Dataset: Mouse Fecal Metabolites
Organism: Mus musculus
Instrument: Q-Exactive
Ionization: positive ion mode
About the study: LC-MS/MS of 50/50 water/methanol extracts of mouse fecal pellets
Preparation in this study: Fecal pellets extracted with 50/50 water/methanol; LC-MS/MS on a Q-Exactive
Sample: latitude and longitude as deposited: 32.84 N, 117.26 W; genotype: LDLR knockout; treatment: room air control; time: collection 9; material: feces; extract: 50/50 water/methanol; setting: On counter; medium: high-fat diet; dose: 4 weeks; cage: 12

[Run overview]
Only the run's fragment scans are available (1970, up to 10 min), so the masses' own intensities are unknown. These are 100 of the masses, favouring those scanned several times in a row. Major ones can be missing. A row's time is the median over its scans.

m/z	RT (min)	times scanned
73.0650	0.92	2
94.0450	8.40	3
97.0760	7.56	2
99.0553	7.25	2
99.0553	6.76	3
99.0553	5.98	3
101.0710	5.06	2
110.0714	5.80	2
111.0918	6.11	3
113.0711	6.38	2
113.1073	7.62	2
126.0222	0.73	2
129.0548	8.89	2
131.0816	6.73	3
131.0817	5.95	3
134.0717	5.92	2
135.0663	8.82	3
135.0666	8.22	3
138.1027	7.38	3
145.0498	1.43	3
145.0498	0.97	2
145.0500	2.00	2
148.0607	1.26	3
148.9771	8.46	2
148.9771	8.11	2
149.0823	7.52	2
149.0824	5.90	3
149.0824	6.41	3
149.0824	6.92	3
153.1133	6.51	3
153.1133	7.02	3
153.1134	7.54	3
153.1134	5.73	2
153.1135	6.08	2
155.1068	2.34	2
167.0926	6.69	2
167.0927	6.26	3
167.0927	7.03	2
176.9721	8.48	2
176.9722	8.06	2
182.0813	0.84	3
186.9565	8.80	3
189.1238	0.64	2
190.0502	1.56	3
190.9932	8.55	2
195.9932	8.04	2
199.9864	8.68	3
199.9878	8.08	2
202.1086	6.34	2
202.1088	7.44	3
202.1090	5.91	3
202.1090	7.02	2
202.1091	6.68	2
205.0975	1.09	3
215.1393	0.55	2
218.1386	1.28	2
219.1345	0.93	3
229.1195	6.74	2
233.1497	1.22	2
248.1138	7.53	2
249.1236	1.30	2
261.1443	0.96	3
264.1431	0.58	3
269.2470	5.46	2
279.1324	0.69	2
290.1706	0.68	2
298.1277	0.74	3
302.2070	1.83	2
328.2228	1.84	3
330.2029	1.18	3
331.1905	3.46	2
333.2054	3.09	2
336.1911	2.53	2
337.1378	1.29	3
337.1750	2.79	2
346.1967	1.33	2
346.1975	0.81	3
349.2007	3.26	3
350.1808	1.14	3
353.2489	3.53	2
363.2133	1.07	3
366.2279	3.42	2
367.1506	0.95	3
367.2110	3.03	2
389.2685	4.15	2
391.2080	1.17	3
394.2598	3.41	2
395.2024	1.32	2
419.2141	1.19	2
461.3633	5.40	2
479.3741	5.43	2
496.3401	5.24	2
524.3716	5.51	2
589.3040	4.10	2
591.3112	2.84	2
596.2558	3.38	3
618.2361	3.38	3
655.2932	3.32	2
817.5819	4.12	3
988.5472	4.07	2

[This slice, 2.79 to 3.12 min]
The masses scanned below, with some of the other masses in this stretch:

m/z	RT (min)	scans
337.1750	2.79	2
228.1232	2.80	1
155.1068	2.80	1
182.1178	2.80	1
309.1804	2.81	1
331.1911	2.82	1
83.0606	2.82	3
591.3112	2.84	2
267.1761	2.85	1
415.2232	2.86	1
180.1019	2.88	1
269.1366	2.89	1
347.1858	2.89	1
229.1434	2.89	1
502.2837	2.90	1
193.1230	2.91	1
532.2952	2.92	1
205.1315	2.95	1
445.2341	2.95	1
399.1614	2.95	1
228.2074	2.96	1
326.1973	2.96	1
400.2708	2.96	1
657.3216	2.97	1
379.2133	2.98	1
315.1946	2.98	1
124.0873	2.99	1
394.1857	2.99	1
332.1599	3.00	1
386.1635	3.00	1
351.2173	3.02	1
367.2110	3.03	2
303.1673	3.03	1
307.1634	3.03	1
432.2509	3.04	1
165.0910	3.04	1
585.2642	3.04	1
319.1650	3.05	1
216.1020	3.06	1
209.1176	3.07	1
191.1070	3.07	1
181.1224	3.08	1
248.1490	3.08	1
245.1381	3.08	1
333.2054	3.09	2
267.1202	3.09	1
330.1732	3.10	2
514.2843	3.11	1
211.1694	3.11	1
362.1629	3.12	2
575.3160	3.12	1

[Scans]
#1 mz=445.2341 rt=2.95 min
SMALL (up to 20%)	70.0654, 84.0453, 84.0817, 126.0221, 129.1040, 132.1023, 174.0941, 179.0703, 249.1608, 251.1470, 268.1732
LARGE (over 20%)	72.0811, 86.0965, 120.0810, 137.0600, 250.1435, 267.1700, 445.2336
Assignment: [M+H]+ of C24H32N2O6; best candidate, uncertain: JBIR-94, COc1cc(CCC(=O)NCCCCNC(=O)CCc2ccc(O)c(OC)c2)ccc1O. (p = 0.61). Class: Phenols.
Peak formulas, by exact mass:
- 445.2336 C24H33N2O6+ precursor
- 267.1700 C14H23N2O3+ (C10H10O3 lost)
- 250.1435 C14H20NO3+ (C10H13NO3 lost)
- 249.1608 C14H21N2O2+ (C10H12O4 lost)
- 179.0703 C10H11O3+
- 137.0600 C8H9O2+
- 132.1023 C6H14NO2+
- 120.0810 C8H10N+
- 86.0965 C5H12N+
- 84.0817 C5H10N+
- 84.0453 C4H6NO+
- 72.0811 C4H10N+
- 70.0654 C4H8N+
Candidates for C24H32N2O6 [M+H]+, with the chance of each:
- JBIR-94, COc1cc(CCC(=O)NCCCCNC(=O)CCc2ccc(O)c(OC)c2)ccc1O, p=61%
- COc1ccc(CCC(=O)NCCCCNC(=O)CCc2ccc(OC)c(O)c2)cc1O (in silico), p=3%
- something else, p=36%

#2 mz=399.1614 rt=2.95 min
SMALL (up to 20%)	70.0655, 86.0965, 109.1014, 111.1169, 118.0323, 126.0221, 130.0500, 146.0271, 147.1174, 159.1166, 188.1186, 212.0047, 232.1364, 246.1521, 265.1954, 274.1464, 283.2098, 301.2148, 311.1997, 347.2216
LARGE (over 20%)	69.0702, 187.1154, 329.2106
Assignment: By mass alone: 159.1166 C12H15+, 130.0500 C5H8NO3+, 111.1169 C8H15+, 109.1014 C8H13+, 86.0965 C5H12N+, 70.0655 C4H8N+, 69.0702 C5H9+. Formula: undetermined. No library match.

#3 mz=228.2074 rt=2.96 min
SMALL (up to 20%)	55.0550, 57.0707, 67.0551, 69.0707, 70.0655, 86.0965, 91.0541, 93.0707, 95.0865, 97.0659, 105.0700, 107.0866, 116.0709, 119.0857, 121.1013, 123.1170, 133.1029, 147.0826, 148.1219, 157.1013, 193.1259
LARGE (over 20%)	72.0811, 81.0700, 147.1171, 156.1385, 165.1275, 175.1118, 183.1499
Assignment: Best ion formula, uncertain: C12H26N3O+. The call may need more than this one scan. (p = 0.80).
Peak formulas, by exact mass:
- 183.1499 C10H19N2O+ (C2H7N lost)
- 156.1385 C9H18NO+ (C3H8N2 lost)
- 123.1170 C9H15+ (C3H11N3O lost)
- 121.1013 C9H13+
- 119.0857 C9H11+
- 107.0866 C8H11+
- 105.0700 C8H9+
- 95.0865 C7H11+ (C5H15N3O lost)
- 93.0707 C7H9+
- 91.0541 C7H7+
- 86.0965 C5H12N+ (C7H14N2O lost)
- 81.0700 C6H9+ (C6H17N3O lost)
- 72.0811 C4H10N+ (C8H16N2O lost)
- 70.0655 C4H8N+ (C8H18N2O lost)
- 69.0707 C5H9+ (C7H17N3O lost)
- 67.0551 C5H7+ (C7H19N3O lost)
- 57.0707 C4H9+ (C8H17N3O lost)
- 55.0550 C4H7+ (C8H19N3O lost)

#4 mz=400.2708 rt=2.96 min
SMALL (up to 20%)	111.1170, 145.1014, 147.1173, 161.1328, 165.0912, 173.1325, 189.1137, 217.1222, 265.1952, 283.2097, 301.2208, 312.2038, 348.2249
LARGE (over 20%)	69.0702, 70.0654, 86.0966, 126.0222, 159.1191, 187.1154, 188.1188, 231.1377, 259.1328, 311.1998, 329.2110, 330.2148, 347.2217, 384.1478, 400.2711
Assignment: Best ion formula, uncertain: C21H38NO6+. (p = 0.88). Class: Steroids and steroid derivatives. A better scan would help confirm this.
Peak formulas, by exact mass:
- 400.2711 C21H38NO6+ precursor
- 347.2217 C21H31O4+ (2 H2O + NH3 lost)
- 329.2110 C21H29O3+
- 311.1998 C21H27O2+
- 265.1952 C20H25+
- 217.1222 C14H17O2+
- 173.1325 C13H17+
- 165.0912 C10H13O2+
- 161.1328 C12H17+
- 147.1173 C11H15+
- 145.1014 C11H13+
- 111.1170 C8H15+
- 69.0702 C5H9+

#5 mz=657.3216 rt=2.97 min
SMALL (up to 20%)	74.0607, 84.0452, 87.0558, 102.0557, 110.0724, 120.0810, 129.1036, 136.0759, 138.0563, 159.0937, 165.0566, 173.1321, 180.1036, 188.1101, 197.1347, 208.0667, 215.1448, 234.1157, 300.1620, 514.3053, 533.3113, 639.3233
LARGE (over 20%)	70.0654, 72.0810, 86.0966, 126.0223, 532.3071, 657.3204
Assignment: By mass alone: 173.1321 C13H17+, 120.0810 C8H10N+, 102.0557 C4H8NO2+, 87.0558 C3H7N2O+, 86.0966 C5H12N+, 84.0452 C4H6NO+, 74.0607 C3H8NO+, 72.0810 C4H10N+, 70.0654 C4H8N+. Formula: undetermined. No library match.

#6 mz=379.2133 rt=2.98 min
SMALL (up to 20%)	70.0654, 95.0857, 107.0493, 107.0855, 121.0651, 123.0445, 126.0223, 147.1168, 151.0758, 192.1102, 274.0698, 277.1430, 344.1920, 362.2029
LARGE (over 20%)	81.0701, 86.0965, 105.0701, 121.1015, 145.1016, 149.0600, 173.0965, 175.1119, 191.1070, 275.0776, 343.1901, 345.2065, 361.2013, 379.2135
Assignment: By mass alone: 147.1168 C11H15+, 145.1016 C11H13+, 123.0445 C7H7O2+, 121.1015 C9H13+, 121.0651 C8H9O+, 107.0855 C8H11+, 105.0701 C8H9+, 95.0857 C7H11+, 86.0965 C5H12N+, 81.0701 C6H9+, 70.0654 C4H8N+. Formula: undetermined. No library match.

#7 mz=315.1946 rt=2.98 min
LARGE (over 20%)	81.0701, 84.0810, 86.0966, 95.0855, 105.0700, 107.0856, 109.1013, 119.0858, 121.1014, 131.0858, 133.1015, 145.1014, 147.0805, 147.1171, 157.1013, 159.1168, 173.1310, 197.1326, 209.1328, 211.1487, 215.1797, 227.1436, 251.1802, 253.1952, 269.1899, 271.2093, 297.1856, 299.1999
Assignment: Neutral losses: H2O to 297.1856, CH2O2 to 269.1899, CH2O2 + H2O to 251.1802. By mass alone: 159.1168 C12H15+, 157.1013 C12H13+, 147.1171 C11H15+, 145.1014 C11H13+, 133.1015 C10H13+, 131.0858 C10H11+, 121.1014 C9H13+, 119.0858 C9H11+, 109.1013 C8H13+, 107.0856 C8H11+, 105.0700 C8H9+, 95.0855 C7H11+, 86.0966 C5H12N+, 84.0810 C5H10N+, 81.0701 C6H9+. Formula: undetermined. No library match.

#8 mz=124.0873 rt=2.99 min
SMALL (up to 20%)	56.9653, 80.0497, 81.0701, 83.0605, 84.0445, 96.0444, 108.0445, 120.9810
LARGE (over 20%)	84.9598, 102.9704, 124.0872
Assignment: Best ion formula, uncertain: C6H10N3+.

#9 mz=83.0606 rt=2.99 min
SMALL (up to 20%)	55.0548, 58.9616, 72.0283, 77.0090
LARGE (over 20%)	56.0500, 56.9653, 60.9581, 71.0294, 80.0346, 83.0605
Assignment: Ion formula C4H7N2+; adduct and structure open. A better scan would help confirm this.

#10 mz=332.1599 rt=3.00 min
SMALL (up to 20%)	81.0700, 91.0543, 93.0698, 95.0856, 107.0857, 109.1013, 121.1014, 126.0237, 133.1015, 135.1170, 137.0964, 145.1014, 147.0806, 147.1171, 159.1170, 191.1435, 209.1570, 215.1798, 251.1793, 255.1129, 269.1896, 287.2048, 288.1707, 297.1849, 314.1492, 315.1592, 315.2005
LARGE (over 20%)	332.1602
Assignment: Ion C17H22N3O4+, likely [M+H]+ of C17H21N3O4; structure open. A better scan would help confirm this. (p = 0.77).
Peak formulas, by exact mass:
- 332.1602 C17H22N3O4+ precursor
- 315.1592 C17H21N3O3+•
- 314.1492 C17H20N3O3+ (H2O lost)
- 288.1707 C16H22N3O2+ (CO2 lost)
- 255.1129 C15H15N2O2+ (C2H7NO2 lost)
- 191.1435 C13H19O+ (C4H3N3O3 lost)
- 159.1170 C12H15+ (C5H7N3O4 lost)
- 147.1171 C11H15+ (C6H7N3O4 lost)
- 147.0806 C10H11O+ (C7H11N3O3 lost)
- 145.1014 C11H13+ (C6H9N3O4 lost)
- 137.0964 C9H13O+ (C8H9N3O3 lost)
- 135.1170 C10H15+ (C7H7N3O4 lost)
- 133.1015 C10H13+ (C7H9N3O4 lost)
- 121.1014 C9H13+
- 109.1013 C8H13+
- 107.0857 C8H11+
- 95.0856 C7H11+
- 93.0698 C7H9+
- 91.0543 C7H7+
- 81.0700 C6H9+
Candidates for C17H18N2O4 [M+NH4]+, with the chance of each:
- DMCM, CCc1c(C(=O)OC)ncc2[nH]c3cc(OC)c(OC)cc3c12, p=15%
- something else, p=85%

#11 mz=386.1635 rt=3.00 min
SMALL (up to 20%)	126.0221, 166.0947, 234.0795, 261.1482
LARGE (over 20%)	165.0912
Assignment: [M+H]+ of C18H27NO6S; best candidate, uncertain: alpha-CEHC taurine, Cc1c(C)c2c(c(C)c1O)CCC(C)(CCC(=O)NCCS(=O)(=O)O)O2. (p = 0.68). Class: Benzopyrans.
Peak formulas, by exact mass:
- 261.1482 C16H21O3+ (C2H7NO3S lost)
- 234.0795 C9H16NO4S+ (C9H12O2 lost)
- 165.0912 C10H13O2+
- 126.0221 C2H8NO3S+
Candidates for C18H27NO6S [M+H]+, with the chance of each:
- alpha-CEHC taurine, Cc1c(C)c2c(c(C)c1O)CCC(C)(CCC(=O)NCCS(=O)(=O)O)O2, p=68%
- something else, p=32%

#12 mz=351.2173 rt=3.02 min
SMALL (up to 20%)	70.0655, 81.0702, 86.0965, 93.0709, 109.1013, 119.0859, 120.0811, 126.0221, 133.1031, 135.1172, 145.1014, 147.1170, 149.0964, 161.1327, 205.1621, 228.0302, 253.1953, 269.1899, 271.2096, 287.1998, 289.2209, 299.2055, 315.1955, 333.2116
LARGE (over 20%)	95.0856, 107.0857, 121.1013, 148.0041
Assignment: Neutral losses: 2 H2O to 315.1955. By mass alone: 161.1327 C12H17+, 147.1170 C11H15+, 145.1014 C11H13+, 135.1172 C10H15+, 121.1013 C9H13+, 120.0811 C8H10N+, 119.0859 C9H11+, 109.1013 C8H13+, 107.0857 C8H11+, 95.0856 C7H11+, 93.0709 C7H9+, 86.0965 C5H12N+, 81.0702 C6H9+, 70.0655 C4H8N+. Formula: undetermined. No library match.

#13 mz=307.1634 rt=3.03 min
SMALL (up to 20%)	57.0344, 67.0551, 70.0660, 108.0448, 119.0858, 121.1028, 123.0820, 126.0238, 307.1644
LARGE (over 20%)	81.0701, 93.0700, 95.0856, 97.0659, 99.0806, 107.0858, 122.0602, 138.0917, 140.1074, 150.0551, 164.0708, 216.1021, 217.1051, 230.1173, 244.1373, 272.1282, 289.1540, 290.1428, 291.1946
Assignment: Best ion formula, uncertain: C16H23N2O4+. A better scan would help confirm this. (p = 0.81).
Peak formulas, by exact mass:
- 307.1644 C16H23N2O4+ precursor
- 289.1540 C16H21N2O3+ (H2O lost)
- 272.1282 C16H18NO3+ (H2O + NH3 lost)
- 230.1173 C14H16NO2+ (C2H7NO2 lost)
- 216.1021 C13H14NO2+ (C3H9NO2 lost)
- 164.0708 C9H10NO2+ (C7H13NO2 lost)
- 150.0551 C8H8NO2+ (C8H15NO2 lost)
- 140.1074 C8H14NO+ (C8H9NO3 lost)
- 138.0917 C8H12NO+ (C8H11NO3 lost)
- 122.0602 C7H8NO+ (C9H15NO3 lost)
- 119.0858 C9H11+ (C7H12N2O4 lost)
- 108.0448 C6H6NO+ (C10H17NO3 lost)
- 107.0858 C8H11+
- 99.0806 C6H11O+
- 97.0659 C6H9O+
- 95.0856 C7H11+
- 93.0700 C7H9+
- 81.0701 C6H9+
- 70.0660 C4H8N+
- 67.0551 C5H7+
- 57.0344 C3H5O+

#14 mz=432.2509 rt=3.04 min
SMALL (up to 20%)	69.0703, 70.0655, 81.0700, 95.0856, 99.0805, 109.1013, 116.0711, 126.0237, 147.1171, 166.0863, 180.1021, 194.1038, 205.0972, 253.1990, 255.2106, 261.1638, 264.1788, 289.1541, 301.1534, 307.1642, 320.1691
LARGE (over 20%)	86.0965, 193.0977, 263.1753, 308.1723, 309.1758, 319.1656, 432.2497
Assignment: Best ion formula, uncertain: C23H34N3O5+. Another ion of the same compound would help confirm this. (p = 0.63).
Peak formulas, by exact mass:
- 432.2497 C23H34N3O5+ precursor
- 319.1656 C17H23N2O4+ (C6H11NO lost)
- 308.1723 C16H24N2O4+•
- 307.1642 C16H23N2O4+ (C7H11NO lost)
- 301.1534 C17H21N2O3+ (C6H13NO2 lost)
- 289.1541 C16H21N2O3+ (C7H13NO2 lost)
- 263.1753 C15H23N2O2+ (C8H11NO3 lost)
- 261.1638 C20H21+
- 255.2106 C19H27+ (C4H7N3O5 lost)
- 205.0972 C11H13N2O2+
- 193.0977 C10H13N2O2+
- 180.1021 C10H14NO2+
- 166.0863 C9H12NO2+
- 147.1171 C11H15+
- 116.0711 C5H10NO2+
- 109.1013 C8H13+
- 99.0805 C6H11O+
- 95.0856 C7H11+
- 86.0965 C5H12N+
- 81.0700 C6H9+
- 70.0655 C4H8N+
- 69.0703 C5H9+

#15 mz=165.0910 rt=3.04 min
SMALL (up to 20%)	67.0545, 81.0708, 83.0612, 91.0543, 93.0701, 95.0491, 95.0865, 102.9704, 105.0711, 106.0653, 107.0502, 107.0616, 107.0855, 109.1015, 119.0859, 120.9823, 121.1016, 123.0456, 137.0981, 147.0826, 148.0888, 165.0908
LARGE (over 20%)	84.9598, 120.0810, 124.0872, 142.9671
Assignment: Neutral losses: CO2 to 121.1016, CH2O2 to 119.0859. By mass alone: 121.1016 C9H13+, 120.0810 C8H10N+, 119.0859 C9H11+, 109.1015 C8H13+, 107.0855 C8H11+, 107.0502 C7H7O+, 106.0653 C7H8N+, 95.0865 C7H11+, 93.0701 C7H9+, 91.0543 C7H7+, 81.0708 C6H9+, 67.0545 C5H7+. Formula: undetermined. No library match.

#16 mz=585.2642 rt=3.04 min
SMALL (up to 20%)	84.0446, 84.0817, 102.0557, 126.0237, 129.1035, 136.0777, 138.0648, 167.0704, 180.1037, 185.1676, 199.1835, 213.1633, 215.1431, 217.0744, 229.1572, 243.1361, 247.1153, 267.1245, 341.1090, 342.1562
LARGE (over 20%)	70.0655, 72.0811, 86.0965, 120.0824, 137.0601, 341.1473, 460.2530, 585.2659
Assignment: By mass alone: 102.0557 C4H8NO2+, 86.0965 C5H12N+, 84.0817 C5H10N+, 84.0446 C4H6NO+, 72.0811 C4H10N+, 70.0655 C4H8N+. Formula: undetermined. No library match.

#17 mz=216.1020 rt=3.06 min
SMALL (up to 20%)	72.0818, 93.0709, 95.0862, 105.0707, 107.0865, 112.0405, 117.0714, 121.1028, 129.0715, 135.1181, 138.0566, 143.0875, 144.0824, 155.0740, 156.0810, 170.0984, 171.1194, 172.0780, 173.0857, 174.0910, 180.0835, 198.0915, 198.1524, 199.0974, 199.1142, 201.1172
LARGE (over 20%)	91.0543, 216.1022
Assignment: Ion formula C13H14NO2+; adduct and structure open. A better scan would help confirm this. (p = 0.97).
Peak formulas, by exact mass:
- 216.1022 C13H14NO2+ precursor
- 198.0915 C13H12NO+ (H2O lost)
- 174.0910 C11H12NO+ (C2H2O lost)
- 156.0810 C11H10N+ (C2H4O2 lost)
- 155.0740 C11H9N+•
- 107.0865 C8H11+ (C5H3NO2 lost)
- 105.0707 C8H9+ (C5H5NO2 lost)
- 95.0862 C7H11+ (C6H3NO2 lost)
- 93.0709 C7H9+ (C6H5NO2 lost)
- 91.0543 C7H7+ (C6H7NO2 lost)

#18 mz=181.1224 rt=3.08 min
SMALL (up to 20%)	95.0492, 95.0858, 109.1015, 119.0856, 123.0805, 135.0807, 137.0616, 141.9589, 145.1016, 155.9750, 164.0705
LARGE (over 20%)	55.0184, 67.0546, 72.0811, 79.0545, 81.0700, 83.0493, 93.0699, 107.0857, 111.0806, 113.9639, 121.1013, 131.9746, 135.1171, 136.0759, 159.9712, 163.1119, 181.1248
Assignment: Ion formula C11H17O2+; adduct and structure open. (p = 1.00).
Peak formulas, by exact mass:
- 163.1119 C11H15O+ (H2O lost)
- 145.1016 C11H13+ (2 H2O lost)
- 135.1171 C10H15+ (CH2O2 lost)
- 135.0807 C9H11O+ (C2H6O lost)
- 123.0805 C8H11O+ (C3H6O lost)
- 121.1013 C9H13+ (C2H4O2 lost)
- 119.0856 C9H11+ (C2H6O2 lost)
- 111.0806 C7H11O+ (C4H6O lost)
- 109.1015 C8H13+ (C3H4O2 lost)
- 107.0857 C8H11+ (C3H6O2 lost)
- 95.0858 C7H11+ (C4H6O2 lost)
- 95.0492 C6H7O+ (C5H10O lost)
- 93.0699 C7H9+ (C4H8O2 lost)
- 83.0493 C5H7O+ (C6H10O lost)
- 81.0700 C6H9+ (C5H8O2 lost)
- 79.0545 C6H7+ (C5H10O2 lost)
- 67.0546 C5H7+ (C6H10O2 lost)
- 55.0184 C3H3O+ (C8H14O lost)

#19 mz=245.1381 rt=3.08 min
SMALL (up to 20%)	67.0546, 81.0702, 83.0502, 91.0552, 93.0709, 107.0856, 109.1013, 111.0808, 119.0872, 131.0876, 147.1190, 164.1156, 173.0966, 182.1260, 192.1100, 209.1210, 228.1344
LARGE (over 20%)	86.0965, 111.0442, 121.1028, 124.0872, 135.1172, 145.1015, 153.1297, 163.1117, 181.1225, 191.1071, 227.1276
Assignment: Neutral losses: H2O to 227.1276, 3 H2O to 191.1071, CH2O2 + H2O to 181.1225. By mass alone: 145.1015 C11H13+, 135.1172 C10H15+, 111.0808 C7H11O+, 109.1013 C8H13+, 107.0856 C8H11+, 93.0709 C7H9+, 91.0552 C7H7+, 86.0965 C5H12N+, 83.0502 C5H7O+, 81.0702 C6H9+, 67.0546 C5H7+. Formula: undetermined. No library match.

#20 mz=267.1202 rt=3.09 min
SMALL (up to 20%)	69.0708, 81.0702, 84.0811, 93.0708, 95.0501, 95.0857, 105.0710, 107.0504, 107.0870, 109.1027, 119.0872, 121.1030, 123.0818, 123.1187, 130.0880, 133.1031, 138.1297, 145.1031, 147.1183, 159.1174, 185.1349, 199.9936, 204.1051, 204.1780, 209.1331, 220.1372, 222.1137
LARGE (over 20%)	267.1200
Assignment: By mass alone: 105.0710 C8H9+, 95.0857 C7H11+, 95.0501 C6H7O+, 93.0708 C7H9+, 84.0811 C5H10N+, 81.0702 C6H9+, 69.0708 C5H9+. Formula: undetermined. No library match.

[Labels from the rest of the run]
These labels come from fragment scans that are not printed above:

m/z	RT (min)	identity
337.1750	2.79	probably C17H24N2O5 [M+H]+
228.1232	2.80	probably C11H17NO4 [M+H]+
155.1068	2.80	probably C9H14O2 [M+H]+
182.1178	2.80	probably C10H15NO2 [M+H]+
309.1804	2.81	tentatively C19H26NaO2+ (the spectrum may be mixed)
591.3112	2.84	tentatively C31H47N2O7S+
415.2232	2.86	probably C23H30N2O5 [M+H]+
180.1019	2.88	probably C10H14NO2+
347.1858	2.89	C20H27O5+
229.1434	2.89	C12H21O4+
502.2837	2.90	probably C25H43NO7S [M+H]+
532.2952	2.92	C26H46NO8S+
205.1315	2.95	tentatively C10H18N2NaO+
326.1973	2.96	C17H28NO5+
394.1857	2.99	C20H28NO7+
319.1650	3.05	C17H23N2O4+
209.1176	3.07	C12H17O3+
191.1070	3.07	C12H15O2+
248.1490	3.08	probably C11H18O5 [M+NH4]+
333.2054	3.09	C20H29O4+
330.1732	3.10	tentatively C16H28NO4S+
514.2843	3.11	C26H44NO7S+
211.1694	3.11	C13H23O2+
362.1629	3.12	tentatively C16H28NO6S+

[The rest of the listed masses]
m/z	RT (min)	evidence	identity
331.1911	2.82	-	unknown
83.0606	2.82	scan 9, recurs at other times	probably C4H7N2+ (perhaps background, or a peak's tail)
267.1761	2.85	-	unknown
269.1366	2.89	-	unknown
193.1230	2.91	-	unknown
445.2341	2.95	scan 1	tentatively JBIR-94, C24H32N2O6 [M+H]+
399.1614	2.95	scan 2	unknown
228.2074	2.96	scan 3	tentatively C12H26N3O+
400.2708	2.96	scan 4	tentatively C21H38NO6+
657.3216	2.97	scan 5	unknown
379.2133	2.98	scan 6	unknown
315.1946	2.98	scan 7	unknown
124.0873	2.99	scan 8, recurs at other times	tentatively C6H10N3+ (perhaps background, or a peak's tail)
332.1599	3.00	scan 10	probably C17H21N3O4 [M+H]+
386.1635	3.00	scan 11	tentatively alpha-CEHC taurine, C18H27NO6S [M+H]+
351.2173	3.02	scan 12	unknown
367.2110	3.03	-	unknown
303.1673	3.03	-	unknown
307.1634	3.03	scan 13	tentatively C16H23N2O4+
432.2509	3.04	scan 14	tentatively C23H34N3O5+
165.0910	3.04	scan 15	unknown
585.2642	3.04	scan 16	unknown
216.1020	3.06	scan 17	probably C13H14NO2+
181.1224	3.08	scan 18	C11H17O2+
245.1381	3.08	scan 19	unknown
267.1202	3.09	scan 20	unknown
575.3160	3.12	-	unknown